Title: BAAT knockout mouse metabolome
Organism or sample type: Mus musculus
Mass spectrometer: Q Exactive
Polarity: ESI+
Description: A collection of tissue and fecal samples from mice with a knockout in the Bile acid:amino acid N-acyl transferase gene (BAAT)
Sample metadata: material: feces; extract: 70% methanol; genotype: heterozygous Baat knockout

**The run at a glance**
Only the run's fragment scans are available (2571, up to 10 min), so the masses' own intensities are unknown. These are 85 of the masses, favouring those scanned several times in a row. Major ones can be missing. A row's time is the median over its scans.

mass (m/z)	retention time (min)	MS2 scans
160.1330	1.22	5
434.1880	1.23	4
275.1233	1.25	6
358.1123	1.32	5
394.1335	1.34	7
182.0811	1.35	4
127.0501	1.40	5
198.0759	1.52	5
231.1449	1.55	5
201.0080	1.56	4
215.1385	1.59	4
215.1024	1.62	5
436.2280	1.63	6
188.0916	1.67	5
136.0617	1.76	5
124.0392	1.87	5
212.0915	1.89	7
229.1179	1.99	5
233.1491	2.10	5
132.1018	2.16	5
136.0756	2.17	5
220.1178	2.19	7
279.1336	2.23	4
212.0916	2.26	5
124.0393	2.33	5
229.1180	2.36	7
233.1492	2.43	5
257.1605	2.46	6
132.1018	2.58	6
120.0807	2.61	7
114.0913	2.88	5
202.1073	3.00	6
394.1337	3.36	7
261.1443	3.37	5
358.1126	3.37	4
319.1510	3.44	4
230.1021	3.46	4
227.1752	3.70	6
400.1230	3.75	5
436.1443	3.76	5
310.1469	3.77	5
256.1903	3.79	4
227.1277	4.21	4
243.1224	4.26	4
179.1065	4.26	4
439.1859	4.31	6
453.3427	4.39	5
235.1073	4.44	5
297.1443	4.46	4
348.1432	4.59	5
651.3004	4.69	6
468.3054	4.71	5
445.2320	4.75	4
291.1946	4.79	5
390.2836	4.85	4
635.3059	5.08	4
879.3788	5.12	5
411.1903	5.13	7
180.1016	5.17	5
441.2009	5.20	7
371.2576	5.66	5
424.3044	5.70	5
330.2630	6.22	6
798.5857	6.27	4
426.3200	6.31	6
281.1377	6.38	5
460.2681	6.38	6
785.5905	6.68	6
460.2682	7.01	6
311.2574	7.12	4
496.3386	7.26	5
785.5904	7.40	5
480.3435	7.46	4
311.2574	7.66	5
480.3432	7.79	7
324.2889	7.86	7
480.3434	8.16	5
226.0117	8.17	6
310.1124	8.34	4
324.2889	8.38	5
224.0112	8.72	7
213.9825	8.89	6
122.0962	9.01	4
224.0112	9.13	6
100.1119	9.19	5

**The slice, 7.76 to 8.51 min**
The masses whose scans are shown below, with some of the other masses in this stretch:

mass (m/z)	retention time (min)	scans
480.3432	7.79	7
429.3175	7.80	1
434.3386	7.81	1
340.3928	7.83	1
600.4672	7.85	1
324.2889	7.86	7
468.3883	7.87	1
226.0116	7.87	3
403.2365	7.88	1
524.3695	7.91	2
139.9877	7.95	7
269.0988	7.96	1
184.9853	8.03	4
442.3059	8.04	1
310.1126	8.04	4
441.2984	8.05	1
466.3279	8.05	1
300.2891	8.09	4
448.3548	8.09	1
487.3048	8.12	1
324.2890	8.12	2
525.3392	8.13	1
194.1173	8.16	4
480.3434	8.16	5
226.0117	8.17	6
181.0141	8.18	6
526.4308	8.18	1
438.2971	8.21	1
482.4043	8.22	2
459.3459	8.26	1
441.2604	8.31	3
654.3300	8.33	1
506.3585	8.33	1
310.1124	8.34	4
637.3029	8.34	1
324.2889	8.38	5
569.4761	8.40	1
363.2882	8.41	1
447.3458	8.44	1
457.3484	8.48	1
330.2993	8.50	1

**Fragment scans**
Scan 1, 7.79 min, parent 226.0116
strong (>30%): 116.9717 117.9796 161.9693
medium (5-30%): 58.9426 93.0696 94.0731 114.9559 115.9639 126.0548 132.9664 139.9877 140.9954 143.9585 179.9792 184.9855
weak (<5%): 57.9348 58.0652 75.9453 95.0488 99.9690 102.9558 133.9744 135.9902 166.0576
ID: Likely inorganic or metal-containing ion. (p = 0.80)

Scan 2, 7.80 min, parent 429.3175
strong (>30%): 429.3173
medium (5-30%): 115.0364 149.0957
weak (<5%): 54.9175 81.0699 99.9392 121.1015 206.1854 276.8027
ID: Likely formula C22H46O6 ([M+Na]+, ion C22H46NaO6+). (p = 0.72).
Peaks:
- m/z 81.0699 C6H9+
- m/z 115.0364 C3H8NaO3+
- m/z 121.1015 C9H13+
- m/z 149.0957 C10H13O+
- m/z 429.3173 precursor

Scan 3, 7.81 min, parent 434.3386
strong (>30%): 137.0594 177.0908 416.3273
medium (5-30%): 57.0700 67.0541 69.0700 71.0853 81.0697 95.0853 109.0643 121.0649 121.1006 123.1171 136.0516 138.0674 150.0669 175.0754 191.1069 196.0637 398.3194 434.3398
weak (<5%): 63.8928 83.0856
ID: Ion formula probably C23H49NO4P+. A better scan would help confirm this. (p = 0.86).
Peaks:
- m/z 57.0700 C4H9+
- m/z 67.0541 C5H7+
- m/z 69.0700 C5H9+
- m/z 71.0853 C5H11+
- m/z 81.0697 C6H9+
- m/z 83.0856 C6H11+
- m/z 95.0853 C7H11+
- m/z 109.0643 C7H9O+
- m/z 121.0649 C8H9O+
- m/z 121.1006 C9H13+
- m/z 123.1171 C9H15+
- m/z 416.3273 C23H47NO3P+ loss of H2O
- m/z 434.3398 precursor

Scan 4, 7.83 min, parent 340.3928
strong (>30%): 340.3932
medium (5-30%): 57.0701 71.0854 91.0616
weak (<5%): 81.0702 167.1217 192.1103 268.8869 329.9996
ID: Ion formula probably C23H50N+. (p = 0.76). Likely class: Organonitrogen compounds.
Peaks:
- m/z 57.0701 C4H9+
- m/z 71.0854 C5H11+
- m/z 340.3932 precursor

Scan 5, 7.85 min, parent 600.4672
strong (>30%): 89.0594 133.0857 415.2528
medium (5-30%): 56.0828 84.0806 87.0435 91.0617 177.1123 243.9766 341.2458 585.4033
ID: Likely Polidocanol, CCCCCCCCCCCCOCCOCCOCCOCCOCCOCCOCCOCCOCCO or a close isomer (C30H62O10, [M+NH4]+). (p = 0.82). Likely class: Organooxygen compounds.
Peaks:
- m/z 87.0435 C4H7O2+
- m/z 89.0594 C4H9O2+
- m/z 133.0857 C6H13O3+
- m/z 177.1123 C8H17O4+
- m/z 415.2528 C18H39O10+

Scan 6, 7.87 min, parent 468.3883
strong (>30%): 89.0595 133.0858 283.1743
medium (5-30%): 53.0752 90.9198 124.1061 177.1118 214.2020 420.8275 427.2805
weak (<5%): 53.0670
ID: Likely formula C24H50O7 ([M+NH4]+, ion C24H54NO7+). (p = 0.87). Likely class: Organooxygen compounds.
Peaks:
- m/z 283.1743 C12H27O7+
Chance of each structure for C24H50O7 [M+NH4]+:
- Hexaethylene glycol monododecyl ether, CCCCCCCCCCCCOCCOCCOCCOCCOCCOCCO 0.15
- CCCCCCCCCCC(C)OCCOCCOCCOCCOCCOCCO (in silico) 0.05
- CCCCCCCC(CCCC)OCCOCCOCCOCCOCCOCCO 0.04
- not listed 0.76

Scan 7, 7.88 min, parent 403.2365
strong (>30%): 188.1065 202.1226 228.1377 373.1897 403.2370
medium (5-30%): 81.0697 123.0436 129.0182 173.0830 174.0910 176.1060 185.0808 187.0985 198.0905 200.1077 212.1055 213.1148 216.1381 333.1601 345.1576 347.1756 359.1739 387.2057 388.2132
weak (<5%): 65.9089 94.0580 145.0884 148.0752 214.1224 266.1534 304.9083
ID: The ion at 202.1226 would be the monomer if this is a proton-bound dimer. Candidate ion formulas, none certain: C26H31N2O2+ 0.61; C18H35N4O4S+ 0.08. If C26H31N2O2+: assigned ions: 387.2057 C25H27N2O2+, 373.1897 C24H25N2O2+, 359.1739 C23H23N2O2+, 347.1756 C22H23N2O2+, 333.1601 C21H21N2O2+, 266.1534 C18H20NO+, 228.1377 C15H18NO+, 216.1381 C14H18NO+, 214.1224 C14H16NO+, 202.1226 C13H16NO+, 198.0905 C13H12NO+, 188.1065 C12H14NO+, 176.1060 C11H14NO+, 174.0910 C11H12NO+, 148.0752 C9H10NO+, 123.0436 C7H7O2+, 81.0697 C6H9+. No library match.

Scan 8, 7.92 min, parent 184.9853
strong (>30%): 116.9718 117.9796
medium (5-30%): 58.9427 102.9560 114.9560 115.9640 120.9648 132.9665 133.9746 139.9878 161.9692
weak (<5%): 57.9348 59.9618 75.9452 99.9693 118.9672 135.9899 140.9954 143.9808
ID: Likely inorganic or metal-containing ion. (p = 0.80)

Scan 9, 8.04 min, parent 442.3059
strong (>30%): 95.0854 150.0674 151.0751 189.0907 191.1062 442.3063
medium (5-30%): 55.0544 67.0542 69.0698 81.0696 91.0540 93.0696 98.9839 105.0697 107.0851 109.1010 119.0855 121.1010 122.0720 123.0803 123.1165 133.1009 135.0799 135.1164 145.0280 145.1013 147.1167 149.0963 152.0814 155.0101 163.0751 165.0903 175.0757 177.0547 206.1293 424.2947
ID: Neutral losses: H2O to 424.2947. Candidate ion formulas, none certain: C26H40N3O3+ 0.88. The first would be C26H39N3O3 as [M+H]+. If C26H40N3O3+: fragments: 424.2947 C26H38N3O2+, 206.1293 C11H16N3O+, 191.1062 C12H15O2+, 189.0907 C12H13O2+, 177.0547 C10H9O3+, 175.0757 C11H11O2+, 165.0903 C10H13O2+, 163.0751 C10H11O2+, 151.0751 C9H11O2+, 149.0963 C10H13O+, 147.1167 C11H15+, 145.1013 C11H13+, 145.0280 C9H5O2+, 135.1164 C10H15+, 135.0799 C9H11O+, 133.1009 C10H13+, 123.1165 C9H15+, 123.0803 C8H11O+, 121.1010 C9H13+, 119.0855 C9H11+, 109.1010 C8H13+, 107.0851 C8H11+, 105.0697 C8H9+, 95.0854 C7H11+, 93.0696 C7H9+, 91.0540 C7H7+, 81.0696 C6H9+, 69.0698 C5H9+, 67.0542 C5H7+, 55.0544 C4H7+. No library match.

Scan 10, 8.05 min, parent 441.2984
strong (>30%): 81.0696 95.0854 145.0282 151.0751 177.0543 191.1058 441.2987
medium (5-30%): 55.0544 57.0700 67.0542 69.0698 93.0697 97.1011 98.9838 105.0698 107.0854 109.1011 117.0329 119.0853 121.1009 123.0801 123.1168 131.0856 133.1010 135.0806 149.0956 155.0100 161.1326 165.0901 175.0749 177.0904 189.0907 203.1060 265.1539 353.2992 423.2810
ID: Ion formula probably C28H41O4+. The call may need more than this one scan. (p = 0.65).
Peaks:
- m/z 55.0544 C4H7+
- m/z 57.0700 C4H9+
- m/z 67.0542 C5H7+
- m/z 69.0698 C5H9+
- m/z 81.0696 C6H9+
- m/z 93.0697 C7H9+
- m/z 95.0854 C7H11+
- m/z 97.1011 C7H13+
- m/z 105.0698 C8H9+
- m/z 107.0854 C8H11+
- m/z 109.1011 C8H13+
- m/z 117.0329 C8H5O+
- m/z 119.0853 C9H11+
- m/z 121.1009 C9H13+
- m/z 123.0801 C8H11O+
- m/z 123.1168 C9H15+
- m/z 131.0856 C10H11+
- m/z 133.1010 C10H13+
- m/z 135.0806 C9H11O+
- m/z 145.0282 C9H5O2+
- m/z 149.0956 C10H13O+
- m/z 151.0751 C9H11O2+
- m/z 161.1326 C12H17+
- m/z 165.0901 C10H13O2+
- m/z 175.0749 C11H11O2+
- m/z 177.0543 C10H9O3+
- m/z 177.0904 C11H13O2+
- m/z 189.0907 C12H13O2+
- m/z 191.1058 C12H15O2+
- m/z 203.1060 C13H15O2+
- m/z 441.2987 precursor

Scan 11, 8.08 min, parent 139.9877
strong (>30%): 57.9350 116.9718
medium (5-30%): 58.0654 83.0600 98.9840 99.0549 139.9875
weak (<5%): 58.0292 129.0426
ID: Likely inorganic or metal-containing ion. A better scan would help confirm this. (p = 0.78)

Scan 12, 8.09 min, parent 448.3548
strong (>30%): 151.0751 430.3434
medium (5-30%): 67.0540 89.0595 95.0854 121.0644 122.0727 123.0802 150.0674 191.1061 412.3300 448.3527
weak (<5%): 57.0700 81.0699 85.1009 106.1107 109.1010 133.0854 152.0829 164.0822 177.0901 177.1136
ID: Neutral losses: H2O to 430.3434. Small ions: 123.0802 C8H11O+, 121.0644 C8H9O+, 95.0854 C7H11+, 89.0595 C4H9O2+, 67.0540 C5H7+. Candidate ion formulas, none certain: C24H51NO4P+ 0.14. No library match.

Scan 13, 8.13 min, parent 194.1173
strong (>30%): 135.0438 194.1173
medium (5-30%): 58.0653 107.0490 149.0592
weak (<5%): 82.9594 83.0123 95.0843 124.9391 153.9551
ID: Tentatively (4-carboxyphenyl)methyl-trimethylazanium, C[N+](C)(C)Cc1ccc(C(=O)O)cc1 (C11H16NO2, [M]+). (p = 0.57).
Peaks:
- m/z 58.0653 C3H8N+
- m/z 107.0490 C7H7O+ loss of C4H9NO
- m/z 135.0438 C8H7O2+ loss of C3H9N
- m/z 149.0592 C9H9O2+ loss of C2H7N
- m/z 194.1173 precursor
Chance of each structure for C11H16NO2 [M]+:
- (4-carboxyphenyl)methyl-trimethylazanium, C[N+](C)(C)Cc1ccc(C(=O)O)cc1 0.57
- (3-carboxyphenyl)methyl-trimethylazanium, C[N+](C)(C)Cc1cccc(C(=O)O)c1 0.06
- not listed 0.37

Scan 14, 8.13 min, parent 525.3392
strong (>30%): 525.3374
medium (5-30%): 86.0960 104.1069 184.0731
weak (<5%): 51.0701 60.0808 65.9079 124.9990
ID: Small ions: 104.1069 C5H14NO+, 86.0960 C5H12N+, 60.0808 C3H10N+. Commonly read as 104.1069 (choline), though other structures fit. No confident formula. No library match.

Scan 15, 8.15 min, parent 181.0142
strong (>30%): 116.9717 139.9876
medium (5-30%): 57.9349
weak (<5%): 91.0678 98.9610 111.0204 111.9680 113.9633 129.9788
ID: Likely inorganic or metal-containing ion. (p = 0.80)

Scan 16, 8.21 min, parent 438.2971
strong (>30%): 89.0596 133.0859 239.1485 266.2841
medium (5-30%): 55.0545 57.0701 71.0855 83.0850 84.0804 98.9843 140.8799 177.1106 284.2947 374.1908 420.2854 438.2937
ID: A weak lead: LPE O-16:1, C21H44NO6P, [M+H]+. (p = 0.53).
Peaks:
- m/z 55.0545 C4H7+
- m/z 57.0701 C4H9+
- m/z 71.0855 C5H11+
- m/z 83.0850 C6H11+
- m/z 84.0804 C5H10N+
- m/z 98.9843 H4O4P+
- m/z 266.2841 C18H36N+
- m/z 284.2947 C18H38NO+
- m/z 420.2854 C21H43NO5P+ loss of H2O
- m/z 438.2937 precursor

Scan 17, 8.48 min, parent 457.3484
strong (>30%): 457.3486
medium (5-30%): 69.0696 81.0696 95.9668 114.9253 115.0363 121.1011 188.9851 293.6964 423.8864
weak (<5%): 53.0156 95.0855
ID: Small ions: 121.1011 C9H13+, 95.0855 C7H11+, 81.0696 C6H9+, 69.0696 C5H9+. No confident formula. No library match.

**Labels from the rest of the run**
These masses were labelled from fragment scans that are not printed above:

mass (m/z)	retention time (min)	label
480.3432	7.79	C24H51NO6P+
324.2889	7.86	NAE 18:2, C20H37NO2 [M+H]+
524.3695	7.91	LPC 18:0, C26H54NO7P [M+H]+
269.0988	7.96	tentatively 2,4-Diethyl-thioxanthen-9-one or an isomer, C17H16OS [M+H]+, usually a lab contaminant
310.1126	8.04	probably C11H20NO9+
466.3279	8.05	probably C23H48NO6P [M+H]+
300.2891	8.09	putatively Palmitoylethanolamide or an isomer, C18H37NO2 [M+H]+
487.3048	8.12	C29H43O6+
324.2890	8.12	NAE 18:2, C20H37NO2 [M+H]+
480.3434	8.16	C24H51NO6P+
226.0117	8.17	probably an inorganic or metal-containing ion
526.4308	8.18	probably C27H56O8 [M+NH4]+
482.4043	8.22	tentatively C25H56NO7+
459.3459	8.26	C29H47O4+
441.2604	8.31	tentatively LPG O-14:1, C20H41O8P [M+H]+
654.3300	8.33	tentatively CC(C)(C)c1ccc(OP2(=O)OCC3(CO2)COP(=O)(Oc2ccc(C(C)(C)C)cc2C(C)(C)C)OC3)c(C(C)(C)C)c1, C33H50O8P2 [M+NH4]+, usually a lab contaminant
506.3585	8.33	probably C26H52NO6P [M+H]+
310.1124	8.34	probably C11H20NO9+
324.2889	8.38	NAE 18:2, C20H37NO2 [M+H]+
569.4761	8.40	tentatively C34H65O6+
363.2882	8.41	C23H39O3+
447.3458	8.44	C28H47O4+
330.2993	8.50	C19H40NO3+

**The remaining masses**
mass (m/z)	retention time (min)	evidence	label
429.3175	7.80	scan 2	probably C22H46O6 [M+Na]+
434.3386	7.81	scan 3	tentatively C23H49NO4P+
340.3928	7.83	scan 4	tentatively C23H50N+
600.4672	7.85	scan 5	likely Polidocanol or an isomer, C30H62O10 [M+NH4]+, usually a lab contaminant
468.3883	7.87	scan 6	probably C24H50O7 [M+NH4]+
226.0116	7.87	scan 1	probably an inorganic or metal-containing ion
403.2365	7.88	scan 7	not assigned
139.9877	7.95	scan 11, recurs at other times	probably an inorganic or metal-containing ion (perhaps background, or a peak's tail)
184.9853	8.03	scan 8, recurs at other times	probably an inorganic or metal-containing ion (perhaps background, or a peak's tail)
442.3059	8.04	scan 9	not assigned
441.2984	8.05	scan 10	tentatively C28H41O4+
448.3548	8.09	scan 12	not assigned
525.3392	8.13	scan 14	not assigned
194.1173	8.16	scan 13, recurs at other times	tentatively (4-carboxyphenyl)methyl-trimethylazanium, C11H16NO2 [M]+, usually a lab contaminant (perhaps background, or a peak's tail)
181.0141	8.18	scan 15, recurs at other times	probably an inorganic or metal-containing ion (perhaps background, or a peak's tail)
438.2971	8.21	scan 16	tentatively LPE O-16:1, C21H44NO6P [M+H]+
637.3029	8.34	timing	probably [M+H]+ of the molecule that gives 654.3300 (C33H50O8P2), usually a lab contaminant
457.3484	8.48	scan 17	not assigned

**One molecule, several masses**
- At 8.33 min, 2 masses probably come from one molecule, tentatively CC(C)(C)c1ccc(OP2(=O)OCC3(CO2)COP(=O)(Oc2ccc(C(C)(C)C)cc2C(C)(C)C)OC3)c(C(C)(C)C)c1 (C33H50O8P2), usually a lab contaminant: 654.3300 [M+NH4]+ and 637.3029 [M+H]+.